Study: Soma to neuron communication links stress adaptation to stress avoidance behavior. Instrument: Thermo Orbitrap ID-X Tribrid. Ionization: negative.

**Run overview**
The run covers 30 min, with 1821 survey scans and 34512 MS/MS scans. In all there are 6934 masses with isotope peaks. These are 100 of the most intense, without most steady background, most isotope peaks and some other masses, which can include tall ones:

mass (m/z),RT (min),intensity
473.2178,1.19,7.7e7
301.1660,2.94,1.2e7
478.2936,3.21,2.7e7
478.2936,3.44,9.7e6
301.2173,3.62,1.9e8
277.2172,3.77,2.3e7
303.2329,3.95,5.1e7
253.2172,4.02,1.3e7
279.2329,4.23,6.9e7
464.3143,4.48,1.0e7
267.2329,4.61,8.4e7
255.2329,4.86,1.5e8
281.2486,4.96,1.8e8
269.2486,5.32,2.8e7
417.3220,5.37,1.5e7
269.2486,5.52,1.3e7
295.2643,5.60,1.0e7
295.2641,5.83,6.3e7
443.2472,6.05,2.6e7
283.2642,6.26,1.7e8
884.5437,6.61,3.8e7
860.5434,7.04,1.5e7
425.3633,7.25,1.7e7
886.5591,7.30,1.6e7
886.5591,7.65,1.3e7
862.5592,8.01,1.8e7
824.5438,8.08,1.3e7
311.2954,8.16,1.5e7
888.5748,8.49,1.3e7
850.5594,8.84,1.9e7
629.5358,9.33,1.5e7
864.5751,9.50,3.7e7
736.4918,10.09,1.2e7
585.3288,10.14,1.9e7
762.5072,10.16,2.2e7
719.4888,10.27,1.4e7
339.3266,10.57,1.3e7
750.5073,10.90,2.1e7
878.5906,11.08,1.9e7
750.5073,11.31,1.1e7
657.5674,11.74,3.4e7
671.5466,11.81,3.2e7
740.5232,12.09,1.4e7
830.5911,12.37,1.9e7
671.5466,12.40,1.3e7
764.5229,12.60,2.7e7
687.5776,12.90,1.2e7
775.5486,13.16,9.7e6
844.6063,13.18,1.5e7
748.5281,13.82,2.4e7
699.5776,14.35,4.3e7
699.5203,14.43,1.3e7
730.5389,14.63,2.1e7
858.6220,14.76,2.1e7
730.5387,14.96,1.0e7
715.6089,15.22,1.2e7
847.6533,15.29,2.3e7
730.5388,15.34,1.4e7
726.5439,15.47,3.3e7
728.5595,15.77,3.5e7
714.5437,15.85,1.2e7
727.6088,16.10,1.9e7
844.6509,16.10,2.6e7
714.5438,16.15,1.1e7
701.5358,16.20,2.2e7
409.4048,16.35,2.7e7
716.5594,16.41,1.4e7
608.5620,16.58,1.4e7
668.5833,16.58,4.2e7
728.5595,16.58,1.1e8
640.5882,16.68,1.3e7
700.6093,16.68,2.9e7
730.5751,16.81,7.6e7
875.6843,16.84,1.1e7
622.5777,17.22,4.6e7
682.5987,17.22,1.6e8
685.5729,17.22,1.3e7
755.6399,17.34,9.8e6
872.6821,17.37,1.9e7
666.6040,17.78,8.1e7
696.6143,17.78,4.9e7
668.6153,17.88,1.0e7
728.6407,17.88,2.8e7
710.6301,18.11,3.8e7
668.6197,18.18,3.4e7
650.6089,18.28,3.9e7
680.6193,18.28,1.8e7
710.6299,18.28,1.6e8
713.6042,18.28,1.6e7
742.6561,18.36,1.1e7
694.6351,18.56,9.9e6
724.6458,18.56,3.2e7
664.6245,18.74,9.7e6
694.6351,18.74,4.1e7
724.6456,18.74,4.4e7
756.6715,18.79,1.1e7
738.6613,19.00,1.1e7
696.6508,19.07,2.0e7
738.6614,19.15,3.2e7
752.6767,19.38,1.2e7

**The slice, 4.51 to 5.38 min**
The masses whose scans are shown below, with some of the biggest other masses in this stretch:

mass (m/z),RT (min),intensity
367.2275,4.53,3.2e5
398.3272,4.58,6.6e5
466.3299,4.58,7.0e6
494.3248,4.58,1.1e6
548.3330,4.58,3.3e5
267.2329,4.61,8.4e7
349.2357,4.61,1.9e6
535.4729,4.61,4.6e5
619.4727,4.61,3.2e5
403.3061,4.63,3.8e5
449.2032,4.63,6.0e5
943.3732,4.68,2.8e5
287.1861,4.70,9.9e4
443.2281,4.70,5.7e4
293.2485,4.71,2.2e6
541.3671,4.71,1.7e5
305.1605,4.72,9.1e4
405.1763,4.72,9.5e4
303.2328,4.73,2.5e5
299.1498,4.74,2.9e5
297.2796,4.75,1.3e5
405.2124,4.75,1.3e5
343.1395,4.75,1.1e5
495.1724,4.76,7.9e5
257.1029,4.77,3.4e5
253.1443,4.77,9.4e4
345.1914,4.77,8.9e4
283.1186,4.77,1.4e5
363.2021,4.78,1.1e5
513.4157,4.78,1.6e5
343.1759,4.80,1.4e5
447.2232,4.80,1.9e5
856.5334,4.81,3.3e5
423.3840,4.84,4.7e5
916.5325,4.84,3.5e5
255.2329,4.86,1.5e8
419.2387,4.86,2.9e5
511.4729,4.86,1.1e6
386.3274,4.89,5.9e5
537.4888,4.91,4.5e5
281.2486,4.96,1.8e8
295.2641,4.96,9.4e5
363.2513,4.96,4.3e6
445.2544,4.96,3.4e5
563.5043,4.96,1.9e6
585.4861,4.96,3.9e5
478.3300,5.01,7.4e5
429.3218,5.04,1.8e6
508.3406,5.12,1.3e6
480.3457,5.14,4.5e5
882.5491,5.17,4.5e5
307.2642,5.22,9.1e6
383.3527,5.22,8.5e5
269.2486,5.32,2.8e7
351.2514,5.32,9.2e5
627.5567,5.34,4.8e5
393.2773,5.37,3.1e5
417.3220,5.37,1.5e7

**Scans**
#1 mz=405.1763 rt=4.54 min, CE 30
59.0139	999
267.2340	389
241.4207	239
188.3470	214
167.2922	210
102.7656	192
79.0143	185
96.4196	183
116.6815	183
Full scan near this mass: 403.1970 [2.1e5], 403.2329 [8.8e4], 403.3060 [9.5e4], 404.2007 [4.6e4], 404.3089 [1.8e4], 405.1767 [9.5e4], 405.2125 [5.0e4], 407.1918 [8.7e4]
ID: Best ion formula, uncertain: C18H29O10-. Some main peaks are unassigned, so the spectrum may be mixed.

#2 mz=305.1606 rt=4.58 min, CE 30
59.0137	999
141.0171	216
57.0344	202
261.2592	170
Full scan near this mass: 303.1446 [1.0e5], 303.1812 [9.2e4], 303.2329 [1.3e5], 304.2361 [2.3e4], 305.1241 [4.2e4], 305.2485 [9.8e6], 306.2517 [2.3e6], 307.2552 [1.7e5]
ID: Peaks explained: 59.0137 C2H3O2-, 57.0344 C3H5O-. Best ion formula, uncertain: C14H25O7-. (p = 0.71) The spectrum may be mixed.

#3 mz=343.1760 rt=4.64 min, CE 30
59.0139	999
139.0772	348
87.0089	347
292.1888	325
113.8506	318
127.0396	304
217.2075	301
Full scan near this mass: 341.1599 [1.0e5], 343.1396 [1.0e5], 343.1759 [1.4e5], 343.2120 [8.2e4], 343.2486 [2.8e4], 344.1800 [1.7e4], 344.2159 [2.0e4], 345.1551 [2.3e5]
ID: Fragments: 139.0772 C8H11O2-, 59.0139 C2H3O2-. Best ion formula, uncertain: C17H27O7-. (p = 0.65) The spectrum may be mixed.

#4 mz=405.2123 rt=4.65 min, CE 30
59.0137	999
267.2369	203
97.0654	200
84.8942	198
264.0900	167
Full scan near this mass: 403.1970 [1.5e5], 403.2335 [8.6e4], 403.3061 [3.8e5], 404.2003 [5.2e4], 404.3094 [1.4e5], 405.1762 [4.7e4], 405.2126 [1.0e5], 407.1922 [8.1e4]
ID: Assigned product ions: 97.0654 C6H9O-, 59.0137 C2H3O2-. Best ion formula, uncertain: C19H33O9-. (p = 0.85)

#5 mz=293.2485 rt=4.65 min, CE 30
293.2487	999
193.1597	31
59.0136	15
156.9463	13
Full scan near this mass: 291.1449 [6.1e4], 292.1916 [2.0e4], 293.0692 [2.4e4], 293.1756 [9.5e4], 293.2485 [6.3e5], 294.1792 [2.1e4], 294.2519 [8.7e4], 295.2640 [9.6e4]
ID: Fragment formulas: 193.1597 C13H21O-, 59.0136 C2H3O2-. Composition C19H33O2-; not identified further. (p = 0.94)

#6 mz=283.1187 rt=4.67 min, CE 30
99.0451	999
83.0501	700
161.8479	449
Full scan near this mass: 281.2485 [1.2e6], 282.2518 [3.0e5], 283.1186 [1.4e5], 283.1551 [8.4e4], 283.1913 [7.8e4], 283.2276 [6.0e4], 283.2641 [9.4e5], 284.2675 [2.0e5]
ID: Peaks explained: 99.0451 C5H7O2-, 83.0501 C5H7O-. Best ion formula, uncertain: C14H19O6-. (p = 0.85) The spectrum may be mixed.

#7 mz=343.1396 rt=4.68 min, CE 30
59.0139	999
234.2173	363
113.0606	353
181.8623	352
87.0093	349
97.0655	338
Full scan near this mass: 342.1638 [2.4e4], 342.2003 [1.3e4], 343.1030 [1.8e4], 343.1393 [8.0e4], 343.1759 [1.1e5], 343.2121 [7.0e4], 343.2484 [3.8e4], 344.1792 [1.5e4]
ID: Peaks explained: 113.0606 C6H9O2-, 97.0655 C6H9O-, 87.0093 C3H3O3-, 59.0139 C2H3O2-. Best ion formula, uncertain: C16H23O8-. (p = 0.73) The spectrum may be mixed.

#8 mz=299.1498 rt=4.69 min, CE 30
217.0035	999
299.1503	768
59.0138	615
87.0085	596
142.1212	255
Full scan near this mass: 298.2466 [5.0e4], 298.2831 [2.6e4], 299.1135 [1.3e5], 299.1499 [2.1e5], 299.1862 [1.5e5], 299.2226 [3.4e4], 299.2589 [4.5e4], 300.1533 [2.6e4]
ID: Composition C15H23O6-; not identified further. This ion alone may not settle the call. The spectrum may be mixed.

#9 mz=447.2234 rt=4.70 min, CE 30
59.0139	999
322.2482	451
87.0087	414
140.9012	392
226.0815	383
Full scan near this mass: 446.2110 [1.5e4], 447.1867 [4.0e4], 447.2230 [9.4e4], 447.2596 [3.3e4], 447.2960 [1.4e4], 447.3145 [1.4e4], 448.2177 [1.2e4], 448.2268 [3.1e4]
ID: Best ion formula, uncertain: C21H35O10-. A better scan would help confirm this. (p = 0.88) The spectrum may be mixed.

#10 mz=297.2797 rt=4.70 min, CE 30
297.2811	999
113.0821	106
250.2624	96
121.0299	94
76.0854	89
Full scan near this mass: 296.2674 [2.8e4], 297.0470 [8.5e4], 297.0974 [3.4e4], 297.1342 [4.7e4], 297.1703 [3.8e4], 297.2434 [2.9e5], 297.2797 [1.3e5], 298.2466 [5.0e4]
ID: Best ion formula, uncertain: C19H37O2-. The spectrum may be mixed.

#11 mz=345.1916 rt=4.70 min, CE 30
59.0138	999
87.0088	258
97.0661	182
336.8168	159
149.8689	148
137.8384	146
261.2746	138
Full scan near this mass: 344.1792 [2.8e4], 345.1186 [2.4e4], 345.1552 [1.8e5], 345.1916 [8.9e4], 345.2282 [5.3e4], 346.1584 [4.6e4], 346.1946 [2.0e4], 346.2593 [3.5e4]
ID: Assigned ions: 97.0661 C6H9O-, 87.0088 C3H3O3-, 59.0138 C2H3O2-. Best ion formula, uncertain: C17H29O7-. (p = 0.88) The spectrum may be mixed.

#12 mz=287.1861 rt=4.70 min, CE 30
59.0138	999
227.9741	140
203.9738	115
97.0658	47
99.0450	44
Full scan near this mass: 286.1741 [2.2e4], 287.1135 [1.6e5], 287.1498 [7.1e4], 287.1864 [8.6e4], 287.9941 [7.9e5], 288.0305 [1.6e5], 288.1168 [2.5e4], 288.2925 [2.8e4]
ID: Composition C15H27O5-; not identified further. A better scan would help confirm this. (p = 0.93) The spectrum may be mixed.

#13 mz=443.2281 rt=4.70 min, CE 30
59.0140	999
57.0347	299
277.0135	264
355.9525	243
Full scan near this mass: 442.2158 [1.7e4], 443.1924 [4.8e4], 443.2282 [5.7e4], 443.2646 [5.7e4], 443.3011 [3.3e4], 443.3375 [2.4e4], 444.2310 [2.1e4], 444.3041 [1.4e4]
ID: Best ion formula, uncertain: C22H35O9-. This ion alone may not settle the call. (p = 0.87) The spectrum may be mixed.

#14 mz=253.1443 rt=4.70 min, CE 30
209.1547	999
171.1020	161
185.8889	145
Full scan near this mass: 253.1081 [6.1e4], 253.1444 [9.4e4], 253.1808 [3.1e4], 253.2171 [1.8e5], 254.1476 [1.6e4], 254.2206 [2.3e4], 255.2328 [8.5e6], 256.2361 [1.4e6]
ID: Mass differences fit CO2 to 209.1547. Fragment formulas: 209.1547 C13H21O2-, 171.1020 C9H15O3-. C14H21O4-; most likely C14H22O4 as [M-H]-. No structure assigned. (p = 0.87) The spectrum may be mixed.
Candidates for C14H22O4 [M-H]-, with the chance of each:
- C=C1C(=O)OC(CCCCCCCC)C1C(=O)O: 0.26
- 4-methyl-2-octyl-5-oxo-2H-furan-3-carboxylic acid, CCCCCCCCC1OC(=O)C(C)=C1C(=O)O: 0.04
- not listed: 0.70

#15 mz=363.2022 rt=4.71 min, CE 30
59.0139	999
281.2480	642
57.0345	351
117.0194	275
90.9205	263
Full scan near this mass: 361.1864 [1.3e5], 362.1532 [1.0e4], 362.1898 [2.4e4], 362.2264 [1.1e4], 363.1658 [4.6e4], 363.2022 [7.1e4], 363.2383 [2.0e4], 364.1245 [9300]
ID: Assigned product ions: 117.0194 C4H5O4-, 59.0139 C2H3O2-, 57.0345 C3H5O-. Best ion formula, uncertain: C17H31O8-. (p = 0.64)

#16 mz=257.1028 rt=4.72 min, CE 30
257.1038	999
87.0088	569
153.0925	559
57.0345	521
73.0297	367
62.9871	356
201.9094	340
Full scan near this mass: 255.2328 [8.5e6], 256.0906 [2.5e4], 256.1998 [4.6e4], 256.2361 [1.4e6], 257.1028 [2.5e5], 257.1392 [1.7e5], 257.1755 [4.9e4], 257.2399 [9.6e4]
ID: Peaks explained: 153.0925 C9H13O2-, 87.0088 C3H3O3-, 57.0345 C3H5O-. Best ion formula, uncertain: C12H17O6-. (p = 0.69) The spectrum may be mixed.

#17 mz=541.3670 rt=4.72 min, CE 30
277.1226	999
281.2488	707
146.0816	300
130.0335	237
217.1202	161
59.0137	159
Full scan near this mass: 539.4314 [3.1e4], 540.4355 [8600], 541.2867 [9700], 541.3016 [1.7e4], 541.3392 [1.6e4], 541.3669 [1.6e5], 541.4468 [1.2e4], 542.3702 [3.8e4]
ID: Assigned product ions: 281.2488 C18H33O2-, 146.0816 C6H12NO3-, 130.0335 C5H8NOS-. C29H53N2O5S-; most likely C29H54N2O5S as [M-H]-. No structure assigned. (p = 0.95)

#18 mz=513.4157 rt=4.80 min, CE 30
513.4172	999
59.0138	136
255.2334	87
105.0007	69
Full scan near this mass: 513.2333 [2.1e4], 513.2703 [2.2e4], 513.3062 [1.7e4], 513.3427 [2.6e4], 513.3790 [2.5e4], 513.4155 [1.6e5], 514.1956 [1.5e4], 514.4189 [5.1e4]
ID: Composition C30H57O6-; not identified further. (p = 0.91)

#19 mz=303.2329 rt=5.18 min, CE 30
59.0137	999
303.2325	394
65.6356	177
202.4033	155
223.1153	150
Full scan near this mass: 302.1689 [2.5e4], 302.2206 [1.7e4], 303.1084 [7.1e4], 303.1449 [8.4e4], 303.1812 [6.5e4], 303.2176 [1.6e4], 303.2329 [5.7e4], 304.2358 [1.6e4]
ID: C20H31O2-; most likely C20H32O2 as [M-H]-. No structure assigned. A better scan would help confirm this. (p = 0.71) The spectrum may be mixed.

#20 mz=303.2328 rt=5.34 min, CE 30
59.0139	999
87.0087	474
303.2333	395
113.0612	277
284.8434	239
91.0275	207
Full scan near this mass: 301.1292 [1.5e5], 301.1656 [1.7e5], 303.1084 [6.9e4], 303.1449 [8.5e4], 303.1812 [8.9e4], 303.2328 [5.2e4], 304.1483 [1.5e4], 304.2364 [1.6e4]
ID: Best ion formula, uncertain: C20H31O2-. A better scan would help confirm this. (p = 0.88) The spectrum may be mixed.

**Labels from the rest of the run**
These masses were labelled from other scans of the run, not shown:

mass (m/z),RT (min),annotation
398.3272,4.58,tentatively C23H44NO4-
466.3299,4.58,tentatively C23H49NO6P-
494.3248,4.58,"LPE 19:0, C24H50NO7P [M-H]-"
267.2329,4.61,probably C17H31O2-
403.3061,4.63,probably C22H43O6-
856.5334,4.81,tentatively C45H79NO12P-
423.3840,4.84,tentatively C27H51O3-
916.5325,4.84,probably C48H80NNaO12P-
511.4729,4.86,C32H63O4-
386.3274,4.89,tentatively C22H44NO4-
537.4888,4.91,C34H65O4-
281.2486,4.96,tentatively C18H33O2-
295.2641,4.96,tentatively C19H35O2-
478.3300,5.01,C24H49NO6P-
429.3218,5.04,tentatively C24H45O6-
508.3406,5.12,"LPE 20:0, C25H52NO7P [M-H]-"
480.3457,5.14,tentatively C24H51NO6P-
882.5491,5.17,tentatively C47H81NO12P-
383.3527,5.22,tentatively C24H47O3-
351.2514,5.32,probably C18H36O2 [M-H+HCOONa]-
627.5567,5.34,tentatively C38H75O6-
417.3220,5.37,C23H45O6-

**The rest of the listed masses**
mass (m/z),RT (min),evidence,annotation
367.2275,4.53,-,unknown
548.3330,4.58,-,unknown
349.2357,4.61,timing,probably [M-H+CH3COONa]- of the molecule that gives 267.2329 (C17H32O2)
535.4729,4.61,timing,probably [2M-H]- of the molecule that gives 267.2329 (C17H32O2)
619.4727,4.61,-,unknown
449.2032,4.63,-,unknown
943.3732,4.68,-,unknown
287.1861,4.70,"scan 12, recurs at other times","probably C15H27O5- (the spectrum may be mixed) (perhaps background, or a peak's tail)"
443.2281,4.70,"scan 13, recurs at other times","tentatively C22H35O9- (the spectrum may be mixed) (perhaps background, or a peak's tail)"
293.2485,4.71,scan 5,C19H33O2-
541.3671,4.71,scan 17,probably C29H54N2O5S [M-H]-
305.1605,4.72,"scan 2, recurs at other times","tentatively C14H25O7- (the spectrum may be mixed) (perhaps background, or a peak's tail)"
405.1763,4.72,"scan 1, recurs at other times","tentatively C18H29O10- (the spectrum may be mixed) (perhaps background, or a peak's tail)"
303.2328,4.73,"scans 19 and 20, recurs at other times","probably C20H32O2 [M-H]- (the spectrum may be mixed) (perhaps background, or a peak's tail)"
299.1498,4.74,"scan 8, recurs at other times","probably C15H23O6- (the spectrum may be mixed) (perhaps background, or a peak's tail)"
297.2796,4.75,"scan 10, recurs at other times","tentatively C19H37O2- (the spectrum may be mixed) (perhaps background, or a peak's tail)"
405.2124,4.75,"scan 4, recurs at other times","tentatively C19H33O9- (perhaps background, or a peak's tail)"
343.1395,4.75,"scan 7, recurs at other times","tentatively C16H23O8- (the spectrum may be mixed) (perhaps background, or a peak's tail)"
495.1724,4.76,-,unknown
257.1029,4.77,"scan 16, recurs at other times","tentatively C12H17O6- (the spectrum may be mixed) (perhaps background, or a peak's tail)"
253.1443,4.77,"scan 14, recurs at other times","probably C14H22O4 [M-H]- (the spectrum may be mixed) (perhaps background, or a peak's tail)"
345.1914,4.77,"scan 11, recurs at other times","tentatively C17H29O7- (the spectrum may be mixed) (perhaps background, or a peak's tail)"
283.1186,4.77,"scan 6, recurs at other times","tentatively C14H19O6- (the spectrum may be mixed) (perhaps background, or a peak's tail)"
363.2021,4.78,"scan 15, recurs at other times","tentatively C17H31O8- (perhaps background, or a peak's tail)"
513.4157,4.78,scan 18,C30H57O6-
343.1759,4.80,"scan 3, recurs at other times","tentatively C17H27O7- (the spectrum may be mixed) (perhaps background, or a peak's tail)"
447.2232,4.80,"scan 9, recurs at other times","tentatively C21H35O10- (the spectrum may be mixed) (perhaps background, or a peak's tail)"
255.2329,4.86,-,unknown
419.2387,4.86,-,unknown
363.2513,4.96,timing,probably [M-H+CH3COONa]- of the molecule that gives 281.2486 (tentatively C18H34O2)
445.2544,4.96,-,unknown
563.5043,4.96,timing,probably [2M-H]- of the molecule that gives 281.2486 (tentatively C18H34O2)
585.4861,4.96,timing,probably [2M+Na-2H]- of the molecule that gives 281.2486 (tentatively C18H34O2)
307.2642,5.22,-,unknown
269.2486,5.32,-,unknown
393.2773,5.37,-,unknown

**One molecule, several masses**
- At 4.61 min, 3 masses probably come from one molecule, C17H32O2: 267.2329 [M-H]-, 349.2357 [M-H+CH3COONa]- and 535.4729 [2M-H]-.
- At 4.96 min, 4 masses probably come from one molecule, C18H34O2: 281.2486 [M-H]-, 363.2513 [M-H+CH3COONa]-, 563.5043 [2M-H]- and 585.4861 [2M+Na-2H]-.